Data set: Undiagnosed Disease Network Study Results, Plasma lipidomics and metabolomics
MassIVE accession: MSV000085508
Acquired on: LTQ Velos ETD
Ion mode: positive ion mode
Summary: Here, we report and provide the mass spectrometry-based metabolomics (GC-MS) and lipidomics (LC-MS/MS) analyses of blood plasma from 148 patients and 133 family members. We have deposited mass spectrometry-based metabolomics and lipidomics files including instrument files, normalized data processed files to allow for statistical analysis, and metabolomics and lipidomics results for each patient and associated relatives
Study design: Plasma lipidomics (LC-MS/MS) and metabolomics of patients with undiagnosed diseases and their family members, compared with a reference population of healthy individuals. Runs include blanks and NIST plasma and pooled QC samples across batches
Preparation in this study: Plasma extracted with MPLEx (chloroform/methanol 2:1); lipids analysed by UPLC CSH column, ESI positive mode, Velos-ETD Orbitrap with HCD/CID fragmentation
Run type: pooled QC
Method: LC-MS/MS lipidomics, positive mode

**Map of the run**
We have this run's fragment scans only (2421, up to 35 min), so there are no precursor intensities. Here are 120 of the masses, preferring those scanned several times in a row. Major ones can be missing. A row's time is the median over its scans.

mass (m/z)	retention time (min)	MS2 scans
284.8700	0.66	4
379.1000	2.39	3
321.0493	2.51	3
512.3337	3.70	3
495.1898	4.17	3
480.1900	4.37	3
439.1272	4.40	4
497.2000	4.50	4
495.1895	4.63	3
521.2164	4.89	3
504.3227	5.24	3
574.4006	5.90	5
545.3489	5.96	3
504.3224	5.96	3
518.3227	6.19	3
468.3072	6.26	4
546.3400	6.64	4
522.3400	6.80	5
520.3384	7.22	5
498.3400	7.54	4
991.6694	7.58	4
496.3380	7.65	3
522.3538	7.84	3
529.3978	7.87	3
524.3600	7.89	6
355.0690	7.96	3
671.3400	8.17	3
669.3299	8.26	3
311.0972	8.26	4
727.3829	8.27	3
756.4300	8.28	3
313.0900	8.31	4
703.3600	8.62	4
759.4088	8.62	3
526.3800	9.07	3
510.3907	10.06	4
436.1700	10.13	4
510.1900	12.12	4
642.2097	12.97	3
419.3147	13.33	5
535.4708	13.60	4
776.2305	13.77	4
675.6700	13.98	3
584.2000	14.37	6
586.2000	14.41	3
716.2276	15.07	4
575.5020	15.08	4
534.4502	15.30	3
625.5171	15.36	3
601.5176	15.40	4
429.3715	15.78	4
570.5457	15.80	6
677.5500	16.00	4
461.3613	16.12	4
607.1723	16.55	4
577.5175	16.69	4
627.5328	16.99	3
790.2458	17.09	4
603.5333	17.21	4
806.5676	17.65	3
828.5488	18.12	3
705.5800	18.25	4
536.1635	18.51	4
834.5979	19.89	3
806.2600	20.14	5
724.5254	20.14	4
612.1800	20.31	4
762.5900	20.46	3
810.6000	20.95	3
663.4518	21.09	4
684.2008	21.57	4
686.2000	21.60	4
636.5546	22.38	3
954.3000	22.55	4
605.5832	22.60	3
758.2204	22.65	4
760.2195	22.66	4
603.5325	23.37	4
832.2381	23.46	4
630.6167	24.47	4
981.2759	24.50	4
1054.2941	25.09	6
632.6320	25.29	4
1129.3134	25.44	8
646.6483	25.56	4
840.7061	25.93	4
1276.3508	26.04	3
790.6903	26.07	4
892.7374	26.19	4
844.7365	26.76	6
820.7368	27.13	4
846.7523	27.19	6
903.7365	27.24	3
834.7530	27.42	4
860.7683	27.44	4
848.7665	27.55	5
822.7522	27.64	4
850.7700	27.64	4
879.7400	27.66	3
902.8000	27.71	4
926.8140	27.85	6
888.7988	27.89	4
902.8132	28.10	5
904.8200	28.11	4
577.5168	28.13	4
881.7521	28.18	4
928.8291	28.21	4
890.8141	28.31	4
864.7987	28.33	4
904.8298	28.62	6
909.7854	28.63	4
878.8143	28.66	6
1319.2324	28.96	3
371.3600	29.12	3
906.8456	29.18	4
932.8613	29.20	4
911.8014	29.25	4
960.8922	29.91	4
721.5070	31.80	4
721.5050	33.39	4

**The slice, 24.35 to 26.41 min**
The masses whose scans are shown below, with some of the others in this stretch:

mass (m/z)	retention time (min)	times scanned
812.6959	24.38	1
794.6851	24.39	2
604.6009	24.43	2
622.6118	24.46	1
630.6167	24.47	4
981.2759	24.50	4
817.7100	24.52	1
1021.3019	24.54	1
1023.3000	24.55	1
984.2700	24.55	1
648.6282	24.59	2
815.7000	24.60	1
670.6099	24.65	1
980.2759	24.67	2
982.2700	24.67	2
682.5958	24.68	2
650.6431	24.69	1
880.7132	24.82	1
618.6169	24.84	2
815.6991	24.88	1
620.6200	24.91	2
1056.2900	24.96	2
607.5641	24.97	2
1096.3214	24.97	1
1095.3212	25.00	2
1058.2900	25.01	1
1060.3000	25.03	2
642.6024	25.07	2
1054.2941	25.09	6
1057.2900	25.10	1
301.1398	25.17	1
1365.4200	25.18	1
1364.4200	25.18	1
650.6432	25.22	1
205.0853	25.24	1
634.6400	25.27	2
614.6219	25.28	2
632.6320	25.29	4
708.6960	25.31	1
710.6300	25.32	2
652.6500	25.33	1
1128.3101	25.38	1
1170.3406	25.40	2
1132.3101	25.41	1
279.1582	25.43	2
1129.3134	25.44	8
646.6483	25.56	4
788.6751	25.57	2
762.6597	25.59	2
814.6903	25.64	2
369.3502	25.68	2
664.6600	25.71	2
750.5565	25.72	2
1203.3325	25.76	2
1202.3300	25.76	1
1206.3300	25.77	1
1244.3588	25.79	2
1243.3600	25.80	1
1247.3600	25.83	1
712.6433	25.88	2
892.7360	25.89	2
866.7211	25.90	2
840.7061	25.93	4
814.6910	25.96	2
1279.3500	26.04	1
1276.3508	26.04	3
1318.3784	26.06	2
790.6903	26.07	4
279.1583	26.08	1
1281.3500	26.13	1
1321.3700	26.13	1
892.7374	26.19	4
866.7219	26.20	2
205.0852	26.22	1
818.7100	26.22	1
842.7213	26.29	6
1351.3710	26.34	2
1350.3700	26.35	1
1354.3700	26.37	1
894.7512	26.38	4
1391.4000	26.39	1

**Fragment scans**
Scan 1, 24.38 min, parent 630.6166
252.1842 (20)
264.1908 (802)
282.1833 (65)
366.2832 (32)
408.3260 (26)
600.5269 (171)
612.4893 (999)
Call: The ion is C42H80NO2+. This scan alone may not settle the call. Much of the strong signal is not assigned to this ion.

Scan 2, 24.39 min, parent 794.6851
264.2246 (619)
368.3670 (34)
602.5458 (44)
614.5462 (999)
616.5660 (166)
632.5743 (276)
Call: Ion C48H92NO7+, likely [M+H-H2O]+ of C48H93NO8; structure open. This scan alone may not settle the call.
Fragment ions: 616.5660 C40H74NO3+; 632.5743 C41H76O4+•

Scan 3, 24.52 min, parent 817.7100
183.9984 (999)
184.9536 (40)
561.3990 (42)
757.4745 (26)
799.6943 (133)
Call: Ion formula probably C47H98N2O6P+. This scan alone may not settle the call. Much of the strong signal is not assigned to this ion.

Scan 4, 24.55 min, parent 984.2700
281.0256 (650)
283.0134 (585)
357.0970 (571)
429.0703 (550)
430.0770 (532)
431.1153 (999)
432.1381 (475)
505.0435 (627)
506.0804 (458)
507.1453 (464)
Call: Reads as siloxane background ion. This scan alone may not settle the call.

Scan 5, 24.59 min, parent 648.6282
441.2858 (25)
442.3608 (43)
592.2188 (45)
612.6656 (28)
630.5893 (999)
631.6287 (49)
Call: Ion formula probably C42H82NO3+. This scan alone may not settle the call.

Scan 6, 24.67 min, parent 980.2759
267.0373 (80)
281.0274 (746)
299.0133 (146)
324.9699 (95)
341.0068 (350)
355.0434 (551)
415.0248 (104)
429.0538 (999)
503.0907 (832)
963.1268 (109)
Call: Reads as siloxane background ion. This scan alone may not settle the call.

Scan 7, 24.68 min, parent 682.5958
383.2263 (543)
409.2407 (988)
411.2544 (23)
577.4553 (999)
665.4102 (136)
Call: The ion is C41H80NO6+. This scan alone may not settle the call. Much of the strong signal is not assigned to this ion.

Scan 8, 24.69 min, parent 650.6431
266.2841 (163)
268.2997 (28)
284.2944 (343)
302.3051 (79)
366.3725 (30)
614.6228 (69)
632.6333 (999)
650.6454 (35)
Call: A weak lead: Cer 42:1;O2, C42H83NO3, [M+H]+.
Fragment ions: 266.2841 C18H36N+; 284.2944 C18H38NO+; 302.3051 C18H40NO2+; 614.6228 C42H80NO+; 632.6333 C42H82NO2+; 650.6454 precursor

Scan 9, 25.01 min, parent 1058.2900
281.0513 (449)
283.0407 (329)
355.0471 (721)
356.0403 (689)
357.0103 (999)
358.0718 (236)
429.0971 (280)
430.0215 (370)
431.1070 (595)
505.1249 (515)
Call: Reads as siloxane background ion. This scan alone may not settle the call.

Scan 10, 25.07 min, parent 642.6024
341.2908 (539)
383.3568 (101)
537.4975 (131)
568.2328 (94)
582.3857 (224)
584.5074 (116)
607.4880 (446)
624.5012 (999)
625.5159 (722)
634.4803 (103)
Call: Ion formula probably C39H80NO5+. This scan alone may not settle the call.

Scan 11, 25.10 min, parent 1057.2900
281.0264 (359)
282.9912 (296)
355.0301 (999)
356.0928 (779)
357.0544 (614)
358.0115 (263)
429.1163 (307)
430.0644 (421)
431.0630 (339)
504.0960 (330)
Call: Reads as siloxane background ion. This scan alone may not settle the call.

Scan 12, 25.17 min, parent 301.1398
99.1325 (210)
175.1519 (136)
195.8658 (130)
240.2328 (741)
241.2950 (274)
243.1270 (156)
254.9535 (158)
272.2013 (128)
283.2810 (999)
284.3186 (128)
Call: The ion is C16H22NaO4+. Another ion of the same compound would help confirm this.

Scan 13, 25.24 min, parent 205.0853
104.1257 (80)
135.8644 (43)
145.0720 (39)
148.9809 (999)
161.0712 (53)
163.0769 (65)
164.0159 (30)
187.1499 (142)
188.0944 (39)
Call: Ion formula probably C12H13O3+. This scan alone may not settle the call. Much of the strong signal is not assigned to this ion.

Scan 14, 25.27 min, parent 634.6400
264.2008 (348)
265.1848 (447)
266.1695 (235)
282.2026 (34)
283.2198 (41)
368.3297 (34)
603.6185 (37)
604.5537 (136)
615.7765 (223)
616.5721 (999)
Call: Ion formula probably C42H82NO2+. The selected precursor is its M+2 isotope peak.

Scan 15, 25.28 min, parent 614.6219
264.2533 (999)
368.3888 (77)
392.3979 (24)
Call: Ion formula probably C42H80NO+. Another ion of the same compound would help confirm this. Much of the strong signal is not assigned to this ion.

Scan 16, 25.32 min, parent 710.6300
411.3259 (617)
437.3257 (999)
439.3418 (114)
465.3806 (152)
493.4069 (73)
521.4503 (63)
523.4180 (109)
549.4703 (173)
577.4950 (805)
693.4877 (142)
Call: Ion formula probably C43H84NO6+. This scan alone may not settle the call. Much of the strong signal is not assigned to this ion.

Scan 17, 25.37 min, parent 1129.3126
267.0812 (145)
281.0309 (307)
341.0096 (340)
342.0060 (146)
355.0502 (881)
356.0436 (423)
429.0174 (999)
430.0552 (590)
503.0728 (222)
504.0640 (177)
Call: Reads as siloxane background ion. This scan alone may not settle the call.

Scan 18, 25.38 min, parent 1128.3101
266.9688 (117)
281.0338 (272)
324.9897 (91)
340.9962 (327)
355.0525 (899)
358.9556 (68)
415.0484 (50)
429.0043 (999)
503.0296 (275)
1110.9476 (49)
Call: Reads as siloxane background ion. This scan alone may not settle the call.

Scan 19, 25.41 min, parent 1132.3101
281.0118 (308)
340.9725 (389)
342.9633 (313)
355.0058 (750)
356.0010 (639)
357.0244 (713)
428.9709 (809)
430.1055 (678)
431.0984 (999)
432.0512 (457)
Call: Reads as siloxane background ion. This scan alone may not settle the call.

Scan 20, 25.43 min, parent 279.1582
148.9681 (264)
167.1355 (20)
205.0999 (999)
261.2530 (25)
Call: The ion is C16H23O4+. This scan alone may not settle the call.

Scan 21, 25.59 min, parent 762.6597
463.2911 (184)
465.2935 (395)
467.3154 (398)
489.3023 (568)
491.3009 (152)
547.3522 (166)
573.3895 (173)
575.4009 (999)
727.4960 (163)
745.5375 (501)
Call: The ion is C47H88NO6+. This scan alone may not settle the call. Much of the strong signal is not assigned to this ion.

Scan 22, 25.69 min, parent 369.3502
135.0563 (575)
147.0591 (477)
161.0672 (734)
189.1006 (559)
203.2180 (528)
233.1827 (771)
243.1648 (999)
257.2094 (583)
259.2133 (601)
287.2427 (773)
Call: The ion is C27H45+. This scan alone may not settle the call. Much of the strong signal is not assigned to this ion.

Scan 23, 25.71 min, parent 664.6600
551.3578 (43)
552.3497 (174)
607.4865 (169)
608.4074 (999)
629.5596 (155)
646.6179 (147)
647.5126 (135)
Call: The ion is C43H86NO3+. This scan alone may not settle the call. Much of the strong signal is not assigned to this ion.

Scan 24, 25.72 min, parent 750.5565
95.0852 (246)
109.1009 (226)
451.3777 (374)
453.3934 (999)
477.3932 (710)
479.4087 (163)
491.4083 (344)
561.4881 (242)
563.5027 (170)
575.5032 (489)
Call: Small ions: 109.1009 C8H13+, 95.0852 C7H11+. Formula candidates: C47H77NO4P+, score 0.09.

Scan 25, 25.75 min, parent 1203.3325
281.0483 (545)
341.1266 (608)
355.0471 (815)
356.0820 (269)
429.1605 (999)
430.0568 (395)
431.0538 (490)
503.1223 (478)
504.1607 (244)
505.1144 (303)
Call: Reads as siloxane background ion. This scan alone may not settle the call.

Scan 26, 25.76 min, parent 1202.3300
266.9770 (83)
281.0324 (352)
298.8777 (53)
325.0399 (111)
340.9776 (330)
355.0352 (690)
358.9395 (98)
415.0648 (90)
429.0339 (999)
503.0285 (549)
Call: Reads as siloxane background ion. This scan alone may not settle the call.

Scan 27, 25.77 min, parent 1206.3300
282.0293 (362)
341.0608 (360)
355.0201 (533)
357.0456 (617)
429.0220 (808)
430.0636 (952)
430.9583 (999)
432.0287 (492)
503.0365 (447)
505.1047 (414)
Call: Reads as siloxane background ion. This scan alone may not settle the call.

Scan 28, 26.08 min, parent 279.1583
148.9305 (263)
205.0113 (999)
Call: Ion formula probably C16H23O4+. Much of the strong signal is not assigned to this ion.

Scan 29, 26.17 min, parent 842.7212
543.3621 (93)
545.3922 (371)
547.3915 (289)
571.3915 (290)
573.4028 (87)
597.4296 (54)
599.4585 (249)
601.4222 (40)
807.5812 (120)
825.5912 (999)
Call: The ion is C53H96NO6+. This scan alone may not settle the call. Much of the strong signal is not assigned to this ion.

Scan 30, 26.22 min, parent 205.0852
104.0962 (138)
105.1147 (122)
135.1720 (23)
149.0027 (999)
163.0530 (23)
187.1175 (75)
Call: Ion formula probably C12H13O3+. Much of the strong signal is not assigned to this ion.

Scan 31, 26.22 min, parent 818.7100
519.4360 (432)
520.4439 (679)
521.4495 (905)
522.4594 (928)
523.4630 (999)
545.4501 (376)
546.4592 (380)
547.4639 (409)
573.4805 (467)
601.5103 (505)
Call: Ion formula probably C51H94NO6+. The selected precursor is its M+2 isotope peak.

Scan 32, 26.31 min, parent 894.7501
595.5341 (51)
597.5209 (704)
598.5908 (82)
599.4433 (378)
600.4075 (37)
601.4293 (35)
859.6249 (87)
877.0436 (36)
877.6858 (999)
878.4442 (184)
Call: The ion is C57H100NO6+. This scan alone may not settle the call. Much of the strong signal is not assigned to this ion.

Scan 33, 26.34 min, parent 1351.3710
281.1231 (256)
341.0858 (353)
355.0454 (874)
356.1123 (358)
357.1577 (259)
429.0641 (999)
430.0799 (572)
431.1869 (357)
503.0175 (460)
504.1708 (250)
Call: Reads as siloxane background ion. This scan alone may not settle the call.

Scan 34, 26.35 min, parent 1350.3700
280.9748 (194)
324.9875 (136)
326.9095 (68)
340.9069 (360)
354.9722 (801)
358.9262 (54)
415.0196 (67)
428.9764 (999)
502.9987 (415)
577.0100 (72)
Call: Reads as siloxane background ion. This scan alone may not settle the call.

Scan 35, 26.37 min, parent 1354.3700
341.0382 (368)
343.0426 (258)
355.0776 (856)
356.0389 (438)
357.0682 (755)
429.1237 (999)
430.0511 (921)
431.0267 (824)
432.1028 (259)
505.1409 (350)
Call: Reads as siloxane background ion. This scan alone may not settle the call.

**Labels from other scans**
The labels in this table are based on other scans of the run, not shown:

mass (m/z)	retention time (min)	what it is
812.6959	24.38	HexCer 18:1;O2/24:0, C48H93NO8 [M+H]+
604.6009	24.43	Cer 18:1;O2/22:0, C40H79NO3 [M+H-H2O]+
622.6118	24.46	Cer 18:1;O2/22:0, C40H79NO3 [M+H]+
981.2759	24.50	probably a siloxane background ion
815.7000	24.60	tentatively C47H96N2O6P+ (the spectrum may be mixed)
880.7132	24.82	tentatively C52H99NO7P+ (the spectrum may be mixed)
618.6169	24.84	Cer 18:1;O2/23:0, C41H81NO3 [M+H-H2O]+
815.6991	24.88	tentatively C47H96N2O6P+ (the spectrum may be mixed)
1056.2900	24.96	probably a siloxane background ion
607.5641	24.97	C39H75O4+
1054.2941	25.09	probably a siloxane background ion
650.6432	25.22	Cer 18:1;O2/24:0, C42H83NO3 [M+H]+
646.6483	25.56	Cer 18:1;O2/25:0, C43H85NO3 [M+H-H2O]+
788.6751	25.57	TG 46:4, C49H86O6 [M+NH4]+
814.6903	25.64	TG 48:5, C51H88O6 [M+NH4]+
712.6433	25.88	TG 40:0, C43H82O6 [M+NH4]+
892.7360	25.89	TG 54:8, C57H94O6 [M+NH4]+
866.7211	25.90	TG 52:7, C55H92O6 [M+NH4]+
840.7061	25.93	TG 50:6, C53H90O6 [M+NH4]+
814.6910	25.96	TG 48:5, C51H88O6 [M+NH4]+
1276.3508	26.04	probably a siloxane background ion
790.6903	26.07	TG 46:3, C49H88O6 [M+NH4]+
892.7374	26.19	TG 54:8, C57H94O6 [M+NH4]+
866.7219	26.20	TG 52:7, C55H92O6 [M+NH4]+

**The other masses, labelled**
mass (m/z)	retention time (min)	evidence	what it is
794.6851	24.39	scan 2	probably C48H93NO8 [M+H-H2O]+
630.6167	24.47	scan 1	probably C42H80NO2+ (the spectrum may be mixed)
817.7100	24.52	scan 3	tentatively C47H98N2O6P+ (the spectrum may be mixed)
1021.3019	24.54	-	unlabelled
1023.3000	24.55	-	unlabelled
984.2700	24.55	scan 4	probably a siloxane background ion
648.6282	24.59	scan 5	tentatively C42H82NO3+
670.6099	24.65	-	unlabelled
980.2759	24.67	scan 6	probably a siloxane background ion
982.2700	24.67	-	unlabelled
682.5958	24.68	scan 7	probably C41H80NO6+ (the spectrum may be mixed)
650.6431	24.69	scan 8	tentatively Cer 42:1;O2, C42H83NO3 [M+H]+
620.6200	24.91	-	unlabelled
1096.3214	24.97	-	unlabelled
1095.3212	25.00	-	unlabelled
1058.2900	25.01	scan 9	probably a siloxane background ion
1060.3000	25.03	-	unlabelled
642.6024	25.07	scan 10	tentatively C39H80NO5+
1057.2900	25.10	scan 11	probably a siloxane background ion
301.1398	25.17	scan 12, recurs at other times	probably C16H22NaO4+ (perhaps background, or a peak's tail)
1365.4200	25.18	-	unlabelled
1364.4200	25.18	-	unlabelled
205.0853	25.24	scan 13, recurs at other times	tentatively C12H13O3+ (the spectrum may be mixed) (perhaps background, or a peak's tail)
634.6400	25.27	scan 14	perhaps an isotope peak of C42H82NO2+
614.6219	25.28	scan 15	tentatively C42H80NO+ (the spectrum may be mixed)
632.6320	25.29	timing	probably [M+H-H2O]+ of the molecule that gives 650.6432 (Cer 18:1;O2/24:0)
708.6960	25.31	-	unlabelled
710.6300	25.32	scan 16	tentatively C43H84NO6+ (the spectrum may be mixed)
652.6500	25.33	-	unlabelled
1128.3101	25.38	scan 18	probably a siloxane background ion
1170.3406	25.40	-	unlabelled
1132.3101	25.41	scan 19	probably a siloxane background ion
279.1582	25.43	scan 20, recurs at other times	probably C16H23O4+ (perhaps background, or a peak's tail)
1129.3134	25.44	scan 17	probably a siloxane background ion
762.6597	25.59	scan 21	probably C47H88NO6+ (the spectrum may be mixed)
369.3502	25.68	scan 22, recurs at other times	probably C27H45+ (the spectrum may be mixed) (perhaps background, or a peak's tail)
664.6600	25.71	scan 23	probably C43H86NO3+ (the spectrum may be mixed)
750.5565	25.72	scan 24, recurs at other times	unlabelled (perhaps background, or a peak's tail)
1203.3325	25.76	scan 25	probably a siloxane background ion
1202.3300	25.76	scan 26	probably a siloxane background ion
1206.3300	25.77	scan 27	probably a siloxane background ion
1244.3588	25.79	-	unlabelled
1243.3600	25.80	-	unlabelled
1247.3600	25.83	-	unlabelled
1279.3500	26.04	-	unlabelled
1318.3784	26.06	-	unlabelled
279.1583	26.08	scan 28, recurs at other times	tentatively C16H23O4+ (the spectrum may be mixed) (perhaps background, or a peak's tail)
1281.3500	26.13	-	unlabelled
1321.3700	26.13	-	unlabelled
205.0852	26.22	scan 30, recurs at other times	tentatively C12H13O3+ (the spectrum may be mixed) (perhaps background, or a peak's tail)
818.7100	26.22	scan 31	perhaps an isotope peak of C51H94NO6+
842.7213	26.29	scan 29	probably C53H96NO6+ (the spectrum may be mixed)
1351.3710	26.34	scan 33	probably a siloxane background ion
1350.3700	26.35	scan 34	probably a siloxane background ion
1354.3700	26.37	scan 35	probably a siloxane background ion
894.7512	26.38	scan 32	probably C57H100NO6+ (the spectrum may be mixed)
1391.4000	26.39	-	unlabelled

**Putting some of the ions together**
- At 25.22 min, 2 masses probably come from one molecule, Cer 18:1;O2/24:0 (C42H83NO3): 650.6432 [M+H]+ and 632.6320 [M+H-H2O]+.